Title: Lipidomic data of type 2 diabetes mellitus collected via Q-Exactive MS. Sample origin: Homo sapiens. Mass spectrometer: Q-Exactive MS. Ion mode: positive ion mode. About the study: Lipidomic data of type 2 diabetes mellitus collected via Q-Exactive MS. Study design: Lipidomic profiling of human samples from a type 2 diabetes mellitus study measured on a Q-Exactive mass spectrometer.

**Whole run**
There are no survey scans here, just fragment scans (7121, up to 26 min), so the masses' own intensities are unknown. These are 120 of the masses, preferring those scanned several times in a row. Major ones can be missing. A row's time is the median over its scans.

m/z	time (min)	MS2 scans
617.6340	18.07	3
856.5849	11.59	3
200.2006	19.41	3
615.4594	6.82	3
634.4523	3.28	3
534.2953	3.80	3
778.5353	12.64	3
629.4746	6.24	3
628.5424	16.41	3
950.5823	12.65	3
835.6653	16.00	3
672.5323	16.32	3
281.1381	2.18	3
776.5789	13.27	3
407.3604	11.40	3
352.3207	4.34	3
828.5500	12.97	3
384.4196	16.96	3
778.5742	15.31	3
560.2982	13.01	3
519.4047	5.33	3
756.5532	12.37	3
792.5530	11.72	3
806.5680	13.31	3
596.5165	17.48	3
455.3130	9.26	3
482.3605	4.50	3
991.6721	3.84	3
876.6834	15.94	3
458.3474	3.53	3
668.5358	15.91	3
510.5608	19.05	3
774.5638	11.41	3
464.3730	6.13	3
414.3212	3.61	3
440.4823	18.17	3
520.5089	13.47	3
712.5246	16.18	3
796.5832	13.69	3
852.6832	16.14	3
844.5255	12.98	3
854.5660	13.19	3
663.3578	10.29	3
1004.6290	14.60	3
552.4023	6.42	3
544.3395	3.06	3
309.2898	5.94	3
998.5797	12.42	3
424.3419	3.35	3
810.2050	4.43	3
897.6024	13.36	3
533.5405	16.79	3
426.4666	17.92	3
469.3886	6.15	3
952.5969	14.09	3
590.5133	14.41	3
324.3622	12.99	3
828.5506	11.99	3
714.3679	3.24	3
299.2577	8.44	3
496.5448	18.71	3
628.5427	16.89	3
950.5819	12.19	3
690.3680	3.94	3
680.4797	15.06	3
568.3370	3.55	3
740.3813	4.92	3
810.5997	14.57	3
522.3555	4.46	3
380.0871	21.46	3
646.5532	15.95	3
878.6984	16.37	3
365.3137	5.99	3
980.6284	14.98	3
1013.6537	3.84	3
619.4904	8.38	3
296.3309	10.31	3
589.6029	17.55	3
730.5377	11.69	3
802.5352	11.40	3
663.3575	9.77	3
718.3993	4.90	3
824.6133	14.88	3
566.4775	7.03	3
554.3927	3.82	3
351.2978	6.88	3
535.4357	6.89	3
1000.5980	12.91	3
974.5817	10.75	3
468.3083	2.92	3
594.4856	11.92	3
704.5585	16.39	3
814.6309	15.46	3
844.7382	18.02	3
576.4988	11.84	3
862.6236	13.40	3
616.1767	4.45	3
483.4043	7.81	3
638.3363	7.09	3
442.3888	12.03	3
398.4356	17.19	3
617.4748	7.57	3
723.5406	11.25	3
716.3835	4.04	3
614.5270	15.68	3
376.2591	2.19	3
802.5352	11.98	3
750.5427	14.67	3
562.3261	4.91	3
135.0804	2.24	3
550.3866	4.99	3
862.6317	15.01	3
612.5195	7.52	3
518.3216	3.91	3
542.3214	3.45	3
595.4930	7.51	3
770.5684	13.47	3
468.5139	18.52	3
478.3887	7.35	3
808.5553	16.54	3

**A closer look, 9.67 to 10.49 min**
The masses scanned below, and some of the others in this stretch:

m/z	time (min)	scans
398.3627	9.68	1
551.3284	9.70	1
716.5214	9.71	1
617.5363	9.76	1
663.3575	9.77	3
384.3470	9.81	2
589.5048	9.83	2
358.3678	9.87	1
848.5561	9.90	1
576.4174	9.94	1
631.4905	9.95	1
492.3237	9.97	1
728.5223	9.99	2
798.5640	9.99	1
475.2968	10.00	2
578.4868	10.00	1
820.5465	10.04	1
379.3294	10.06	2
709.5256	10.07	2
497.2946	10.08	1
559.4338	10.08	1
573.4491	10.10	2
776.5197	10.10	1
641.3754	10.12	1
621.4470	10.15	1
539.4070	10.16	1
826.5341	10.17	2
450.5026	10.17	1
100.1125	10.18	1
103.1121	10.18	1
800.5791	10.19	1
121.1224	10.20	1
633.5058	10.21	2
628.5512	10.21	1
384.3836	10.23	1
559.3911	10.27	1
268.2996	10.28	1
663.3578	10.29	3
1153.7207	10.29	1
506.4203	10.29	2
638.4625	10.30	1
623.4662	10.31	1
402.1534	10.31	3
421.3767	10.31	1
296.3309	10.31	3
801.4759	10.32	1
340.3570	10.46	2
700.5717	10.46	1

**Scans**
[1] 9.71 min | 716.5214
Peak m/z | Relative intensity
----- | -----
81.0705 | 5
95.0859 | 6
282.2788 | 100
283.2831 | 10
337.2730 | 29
Tentative composition C39H75NO8P+.

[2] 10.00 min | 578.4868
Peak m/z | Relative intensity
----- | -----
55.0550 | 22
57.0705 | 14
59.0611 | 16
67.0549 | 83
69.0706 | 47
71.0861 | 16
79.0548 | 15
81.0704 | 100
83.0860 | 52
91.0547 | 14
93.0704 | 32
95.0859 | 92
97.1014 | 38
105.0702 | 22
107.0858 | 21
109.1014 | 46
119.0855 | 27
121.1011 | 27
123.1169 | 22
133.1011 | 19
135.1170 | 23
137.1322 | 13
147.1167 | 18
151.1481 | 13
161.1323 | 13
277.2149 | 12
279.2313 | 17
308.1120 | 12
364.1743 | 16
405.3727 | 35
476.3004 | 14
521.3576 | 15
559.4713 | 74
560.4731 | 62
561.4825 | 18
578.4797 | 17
By mass alone: 151.1481 C11H19+, 135.1170 C10H15+, 133.1011 C10H13+, 123.1169 C9H15+, 121.1011 C9H13+, 119.0855 C9H11+, 109.1014 C8H13+, 107.0858 C8H11+, 105.0702 C8H9+, 97.1014 C7H13+, 95.0859 C7H11+, 93.0704 C7H9+, 91.0547 C7H7+, 83.0860 C6H11+, 81.0704 C6H9+, 79.0548 C6H7+, 71.0861 C5H11+, 67.0549 C5H7+, 57.0705 C4H9+. No confident formula. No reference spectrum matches.

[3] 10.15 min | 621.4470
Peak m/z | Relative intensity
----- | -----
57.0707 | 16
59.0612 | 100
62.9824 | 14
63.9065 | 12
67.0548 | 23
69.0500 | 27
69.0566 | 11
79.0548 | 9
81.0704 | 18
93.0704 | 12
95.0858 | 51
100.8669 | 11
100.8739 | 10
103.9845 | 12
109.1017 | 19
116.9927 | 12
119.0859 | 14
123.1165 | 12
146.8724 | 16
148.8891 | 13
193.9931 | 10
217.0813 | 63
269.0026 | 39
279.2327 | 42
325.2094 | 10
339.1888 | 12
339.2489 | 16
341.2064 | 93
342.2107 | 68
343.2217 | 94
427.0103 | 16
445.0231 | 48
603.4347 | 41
Tentative composition C35H61N2O7+.

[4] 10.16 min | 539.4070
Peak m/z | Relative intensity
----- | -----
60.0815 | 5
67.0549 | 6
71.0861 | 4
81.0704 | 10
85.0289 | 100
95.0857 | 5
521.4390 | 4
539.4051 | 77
Tentative formulas, best first: C28H60O7P+, score 0.51; C33H56NaO4+, score 0.36. Top candidate: [M+H]+ of C28H59O7P. Under C28H60O7P+: assigned product ions: 95.0857 C7H11+, 85.0289 C4H5O2+, 81.0704 C6H9+, 71.0861 C5H11+, 67.0549 C5H7+. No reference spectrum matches.

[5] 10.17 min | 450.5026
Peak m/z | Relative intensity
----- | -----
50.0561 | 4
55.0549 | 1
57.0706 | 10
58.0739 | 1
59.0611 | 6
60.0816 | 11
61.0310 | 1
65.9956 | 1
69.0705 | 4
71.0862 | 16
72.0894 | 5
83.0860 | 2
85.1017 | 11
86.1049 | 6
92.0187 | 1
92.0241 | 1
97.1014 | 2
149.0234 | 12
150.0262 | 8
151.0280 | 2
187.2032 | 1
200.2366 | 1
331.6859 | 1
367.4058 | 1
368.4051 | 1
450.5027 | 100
C31H64N+; most likely C31H64N as [M]+. No structure assigned. Estimated probability 0.73.
Ranked candidates for C31H64N [M]+: CCCCCCCCC=CCCCCCCCCCCCCCCCCCC[N+](C)(C)C (in silico): 9%; CCCCCCCCC=CCCCCCCCC[N+](C)(C)CCCCCCCCCCC (in silico): 6%; not listed: 85%
Assigned peaks: 55.0549 C4H7+; 57.0706 C4H9+; 60.0816 C3H10N+; 69.0705 C5H9+; 71.0862 C5H11+; 83.0860 C6H11+; 85.1017 C6H13+; 97.1014 C7H13+; 450.5027 C31H64N+ (precursor)

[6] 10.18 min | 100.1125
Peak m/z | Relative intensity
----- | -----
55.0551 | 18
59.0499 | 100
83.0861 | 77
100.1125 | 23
Ion formula C6H14N+; adduct and structure open.

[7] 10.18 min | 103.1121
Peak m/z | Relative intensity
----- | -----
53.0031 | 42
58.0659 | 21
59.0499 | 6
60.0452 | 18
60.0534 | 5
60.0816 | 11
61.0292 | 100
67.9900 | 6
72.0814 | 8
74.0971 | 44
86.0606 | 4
By mass alone: 74.0971 C4H12N+, 72.0814 C4H10N+. No confident formula. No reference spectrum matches.

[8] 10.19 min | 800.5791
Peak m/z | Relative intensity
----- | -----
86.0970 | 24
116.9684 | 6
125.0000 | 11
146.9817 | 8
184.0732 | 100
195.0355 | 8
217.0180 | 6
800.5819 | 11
Tentative composition C44H83NO9P+. Estimated probability 0.88. Likely class: Glycerophospholipids.
Assigned peaks: 86.0970 C5H12N+; 125.0000 C2H6O4P+; 184.0732 C5H15NO4P+; 800.5819 C44H83NO9P+ (precursor)

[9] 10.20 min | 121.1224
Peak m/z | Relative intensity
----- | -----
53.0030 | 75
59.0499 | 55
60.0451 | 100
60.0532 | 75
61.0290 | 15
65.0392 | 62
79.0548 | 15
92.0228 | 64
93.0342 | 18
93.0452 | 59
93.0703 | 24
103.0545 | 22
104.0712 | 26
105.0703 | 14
No confident formula. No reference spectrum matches.

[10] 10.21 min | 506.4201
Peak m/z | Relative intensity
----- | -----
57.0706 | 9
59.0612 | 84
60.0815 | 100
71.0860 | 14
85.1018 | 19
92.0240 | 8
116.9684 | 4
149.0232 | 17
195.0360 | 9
Tentative composition C31H56NO4+. The call may need more than this one scan. Estimated probability 0.65.
Assigned peaks: 57.0706 C4H9+; 71.0860 C5H11+; 85.1018 C6H13+; 149.0232 C8H5O3+

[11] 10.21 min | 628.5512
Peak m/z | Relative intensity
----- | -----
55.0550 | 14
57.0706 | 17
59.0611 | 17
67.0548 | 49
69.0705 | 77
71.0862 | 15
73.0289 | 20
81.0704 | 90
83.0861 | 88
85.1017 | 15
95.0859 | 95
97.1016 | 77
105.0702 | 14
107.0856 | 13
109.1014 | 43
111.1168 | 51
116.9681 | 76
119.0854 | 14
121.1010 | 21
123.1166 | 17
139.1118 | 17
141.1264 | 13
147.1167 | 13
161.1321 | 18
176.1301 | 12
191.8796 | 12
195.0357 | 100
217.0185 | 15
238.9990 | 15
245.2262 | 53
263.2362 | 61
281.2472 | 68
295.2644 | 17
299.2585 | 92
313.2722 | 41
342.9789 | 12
C37H74NO6+; most likely C37H70O6 as [M+NH4]+. No structure assigned. Estimated probability 0.83.
Assigned peaks: 55.0550 C4H7+; 57.0706 C4H9+; 67.0548 C5H7+; 69.0705 C5H9+; 71.0862 C5H11+; 73.0289 C3H5O2+; 81.0704 C6H9+; 83.0861 C6H11+; 85.1017 C6H13+; 95.0859 C7H11+; 97.1016 C7H13+; 105.0702 C8H9+; 107.0856 C8H11+; 109.1014 C8H13+; 111.1168 C8H15+; 119.0854 C9H11+; 121.1010 C9H13+; 123.1166 C9H15+; 139.1118 C9H15O+; 147.1167 C11H15+; 161.1321 C12H17+; 245.2262 C18H29+; 295.2644 C19H35O2+; 299.2585 C18H35O3+

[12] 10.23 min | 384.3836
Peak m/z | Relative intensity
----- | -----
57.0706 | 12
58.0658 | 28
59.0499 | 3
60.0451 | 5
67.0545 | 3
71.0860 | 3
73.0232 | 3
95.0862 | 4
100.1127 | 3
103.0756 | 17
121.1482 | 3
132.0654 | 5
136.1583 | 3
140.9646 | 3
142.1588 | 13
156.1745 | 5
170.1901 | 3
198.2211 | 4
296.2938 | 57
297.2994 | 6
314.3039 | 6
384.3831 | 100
Ion formula C24H50NO2+; adduct and structure open. Estimated probability 0.99.
Assigned peaks: 57.0706 C4H9+; 58.0658 C3H8N+; 59.0499 C3H7O+; 60.0451 C2H6NO+; 67.0545 C5H7+; 71.0860 C5H11+; 95.0862 C7H11+; 100.1127 C6H14N+; 103.0756 C5H11O2+; 142.1588 C9H20N+; 156.1745 C10H22N+; 170.1901 C11H24N+; 384.3831 C24H50NO2+ (precursor)

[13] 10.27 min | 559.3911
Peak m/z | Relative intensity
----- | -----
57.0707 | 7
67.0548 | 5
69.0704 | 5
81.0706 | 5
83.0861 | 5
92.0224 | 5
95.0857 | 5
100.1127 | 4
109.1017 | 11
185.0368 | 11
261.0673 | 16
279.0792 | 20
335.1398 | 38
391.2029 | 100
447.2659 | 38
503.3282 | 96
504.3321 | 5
By mass alone: 109.1017 C8H13+, 95.0857 C7H11+, 69.0704 C5H9+. No confident formula. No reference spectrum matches.

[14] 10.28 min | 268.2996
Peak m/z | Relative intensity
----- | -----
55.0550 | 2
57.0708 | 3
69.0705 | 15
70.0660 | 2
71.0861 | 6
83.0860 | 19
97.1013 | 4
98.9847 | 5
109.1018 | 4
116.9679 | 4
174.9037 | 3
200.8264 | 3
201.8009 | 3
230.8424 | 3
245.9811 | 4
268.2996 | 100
C18H38N+; most likely C18H37N as [M+H]+. No structure assigned. Estimated probability 0.90.
Ranked candidates for C18H37N [M+H]+: 2-dodecyl-6-methylpiperidine, CCCCCCCCCCCCC1CCCC(C)N1: 25%; Oleylamine, CCCCCCCCC=CCCCCCCCCN: 21%; not listed: 54%
Assigned peaks: 55.0550 C4H7+; 57.0708 C4H9+; 69.0705 C5H9+ (C13H29N lost); 70.0660 C4H8N+ (C14H30 lost); 71.0861 C5H11+ (C13H27N lost); 83.0860 C6H11+ (C12H27N lost); 97.1013 C7H13+ (C11H25N lost); 109.1018 C8H13+; 268.2996 C18H38N+ (precursor)

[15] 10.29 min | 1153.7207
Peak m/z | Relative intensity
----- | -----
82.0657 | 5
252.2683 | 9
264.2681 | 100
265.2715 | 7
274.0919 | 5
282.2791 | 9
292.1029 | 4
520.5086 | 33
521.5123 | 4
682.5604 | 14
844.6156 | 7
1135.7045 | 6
Ion formula C57H105N2O21+; adduct and structure open.

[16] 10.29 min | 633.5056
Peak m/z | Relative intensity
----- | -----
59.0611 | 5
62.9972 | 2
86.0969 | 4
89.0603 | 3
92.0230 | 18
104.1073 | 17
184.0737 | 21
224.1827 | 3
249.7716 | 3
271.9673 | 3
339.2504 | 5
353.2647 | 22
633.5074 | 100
Appears at about the same time as scan 11, and the two masses fit one molecule, C37H70O6, as [M+NH4]+ there and [M+Na]+ here. Going by this scan only: By mass alone: 104.1073 C5H14NO+, 89.0603 C4H9O2+, 86.0969 C5H12N+. Possible markers: 104.1073 (choline). No confident formula. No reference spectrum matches.

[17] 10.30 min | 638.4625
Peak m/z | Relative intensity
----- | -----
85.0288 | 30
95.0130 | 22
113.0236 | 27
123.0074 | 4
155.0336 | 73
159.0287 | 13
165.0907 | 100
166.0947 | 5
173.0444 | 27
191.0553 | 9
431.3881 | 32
Likely COC(=O)C1OC(Oc2c(C)c(C)c3c(c2C)CCC(C)(CCCC(C)CCCC(C)CCCC(C)C)O3)C(O)C(O)C1O or a close isomer (C36H60O8, [M+NH4]+). Estimated probability 0.74. Likely class: Prenol lipids.
Assigned peaks: 85.0288 C4H5O2+; 95.0130 C5H3O2+; 113.0236 C5H5O3+; 155.0336 C7H7O4+; 159.0287 C6H7O5+; 165.0907 C10H13O2+; 173.0444 C7H9O5+; 191.0553 C7H11O6+

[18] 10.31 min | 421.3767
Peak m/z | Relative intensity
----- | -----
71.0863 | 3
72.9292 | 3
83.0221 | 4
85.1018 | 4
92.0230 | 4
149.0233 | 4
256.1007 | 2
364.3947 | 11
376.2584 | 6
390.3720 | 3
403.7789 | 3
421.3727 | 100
By mass alone: 149.0233 C8H5O3+, 85.1018 C6H13+. Possible markers: 149.0233 (phthalate). No confident formula. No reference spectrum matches.

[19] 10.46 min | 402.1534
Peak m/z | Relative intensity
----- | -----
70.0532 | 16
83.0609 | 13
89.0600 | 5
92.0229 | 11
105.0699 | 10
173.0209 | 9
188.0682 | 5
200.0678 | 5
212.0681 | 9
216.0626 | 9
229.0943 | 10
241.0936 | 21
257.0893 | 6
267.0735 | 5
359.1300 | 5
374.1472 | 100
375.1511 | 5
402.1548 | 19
By mass alone: 105.0699 C8H9+, 83.0609 C4H7N2+. No confident formula. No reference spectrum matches.

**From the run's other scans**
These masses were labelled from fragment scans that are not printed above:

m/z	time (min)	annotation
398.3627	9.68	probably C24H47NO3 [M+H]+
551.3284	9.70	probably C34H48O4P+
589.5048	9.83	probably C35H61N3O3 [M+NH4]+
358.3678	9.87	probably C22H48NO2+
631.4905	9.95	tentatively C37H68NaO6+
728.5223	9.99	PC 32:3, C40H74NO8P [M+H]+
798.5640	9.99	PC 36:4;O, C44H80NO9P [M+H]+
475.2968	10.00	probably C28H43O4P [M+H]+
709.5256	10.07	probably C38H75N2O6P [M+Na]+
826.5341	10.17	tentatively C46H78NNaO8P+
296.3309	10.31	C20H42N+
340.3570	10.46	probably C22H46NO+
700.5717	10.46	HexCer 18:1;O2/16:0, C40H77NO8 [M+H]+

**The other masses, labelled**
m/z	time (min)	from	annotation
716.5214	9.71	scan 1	tentatively C39H75NO8P+
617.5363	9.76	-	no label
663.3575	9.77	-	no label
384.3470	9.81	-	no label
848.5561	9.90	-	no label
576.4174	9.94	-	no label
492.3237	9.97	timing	probably [M+NH4]+ of the molecule that gives 475.2968 (C28H43O4P)
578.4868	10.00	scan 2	no label
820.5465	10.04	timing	probably [M+Na]+ of the molecule that gives 798.5640 (PC 36:4;O)
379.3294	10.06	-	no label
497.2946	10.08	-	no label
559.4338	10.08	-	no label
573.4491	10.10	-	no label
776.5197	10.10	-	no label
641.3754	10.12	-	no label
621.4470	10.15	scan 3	tentatively C35H61N2O7+
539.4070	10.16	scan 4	no label
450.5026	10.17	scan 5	probably C31H64N [M]+
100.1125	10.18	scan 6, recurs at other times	probably C6H14N+ (perhaps background, or a peak's tail)
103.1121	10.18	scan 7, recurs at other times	no label (perhaps background, or a peak's tail)
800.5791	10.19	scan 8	tentatively C44H83NO9P+
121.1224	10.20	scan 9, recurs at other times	no label (perhaps background, or a peak's tail)
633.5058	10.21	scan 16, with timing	probably [M+Na]+ of the molecule that gives 628.5512 (C37H70O6)
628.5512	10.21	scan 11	probably C37H70O6 [M+NH4]+
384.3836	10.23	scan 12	C24H50NO2+
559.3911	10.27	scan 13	no label
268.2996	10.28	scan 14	probably C18H37N [M+H]+
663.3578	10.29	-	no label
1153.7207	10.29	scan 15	probably C57H105N2O21+
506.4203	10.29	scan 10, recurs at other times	tentatively C31H56NO4+ (perhaps background, or a peak's tail)
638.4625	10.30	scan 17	likely COC(=O)C1OC(Oc2c(C)c(C)c3c(c2C)CCC(C)(CCCC(C)CCCC(C)CCCC(C)C)O3)C(O)C(O)C1O or an isomer, C36H60O8 [M+NH4]+
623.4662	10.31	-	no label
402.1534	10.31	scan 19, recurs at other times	no label (perhaps background, or a peak's tail)
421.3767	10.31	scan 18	no label
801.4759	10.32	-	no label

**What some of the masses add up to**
- At 9.99 min, 2 masses probably come from one molecule, PC 36:4;O (C44H80NO9P): 798.5640 [M+H]+ and 820.5465 [M+Na]+.
- At 10.00 min, 2 masses probably come from one molecule, C28H43O4P: 475.2968 [M+H]+ and 492.3237 [M+NH4]+.
- At 10.21 min, 2 masses probably come from one molecule, C37H70O6: 628.5512 [M+NH4]+ and 633.5058 [M+Na]+.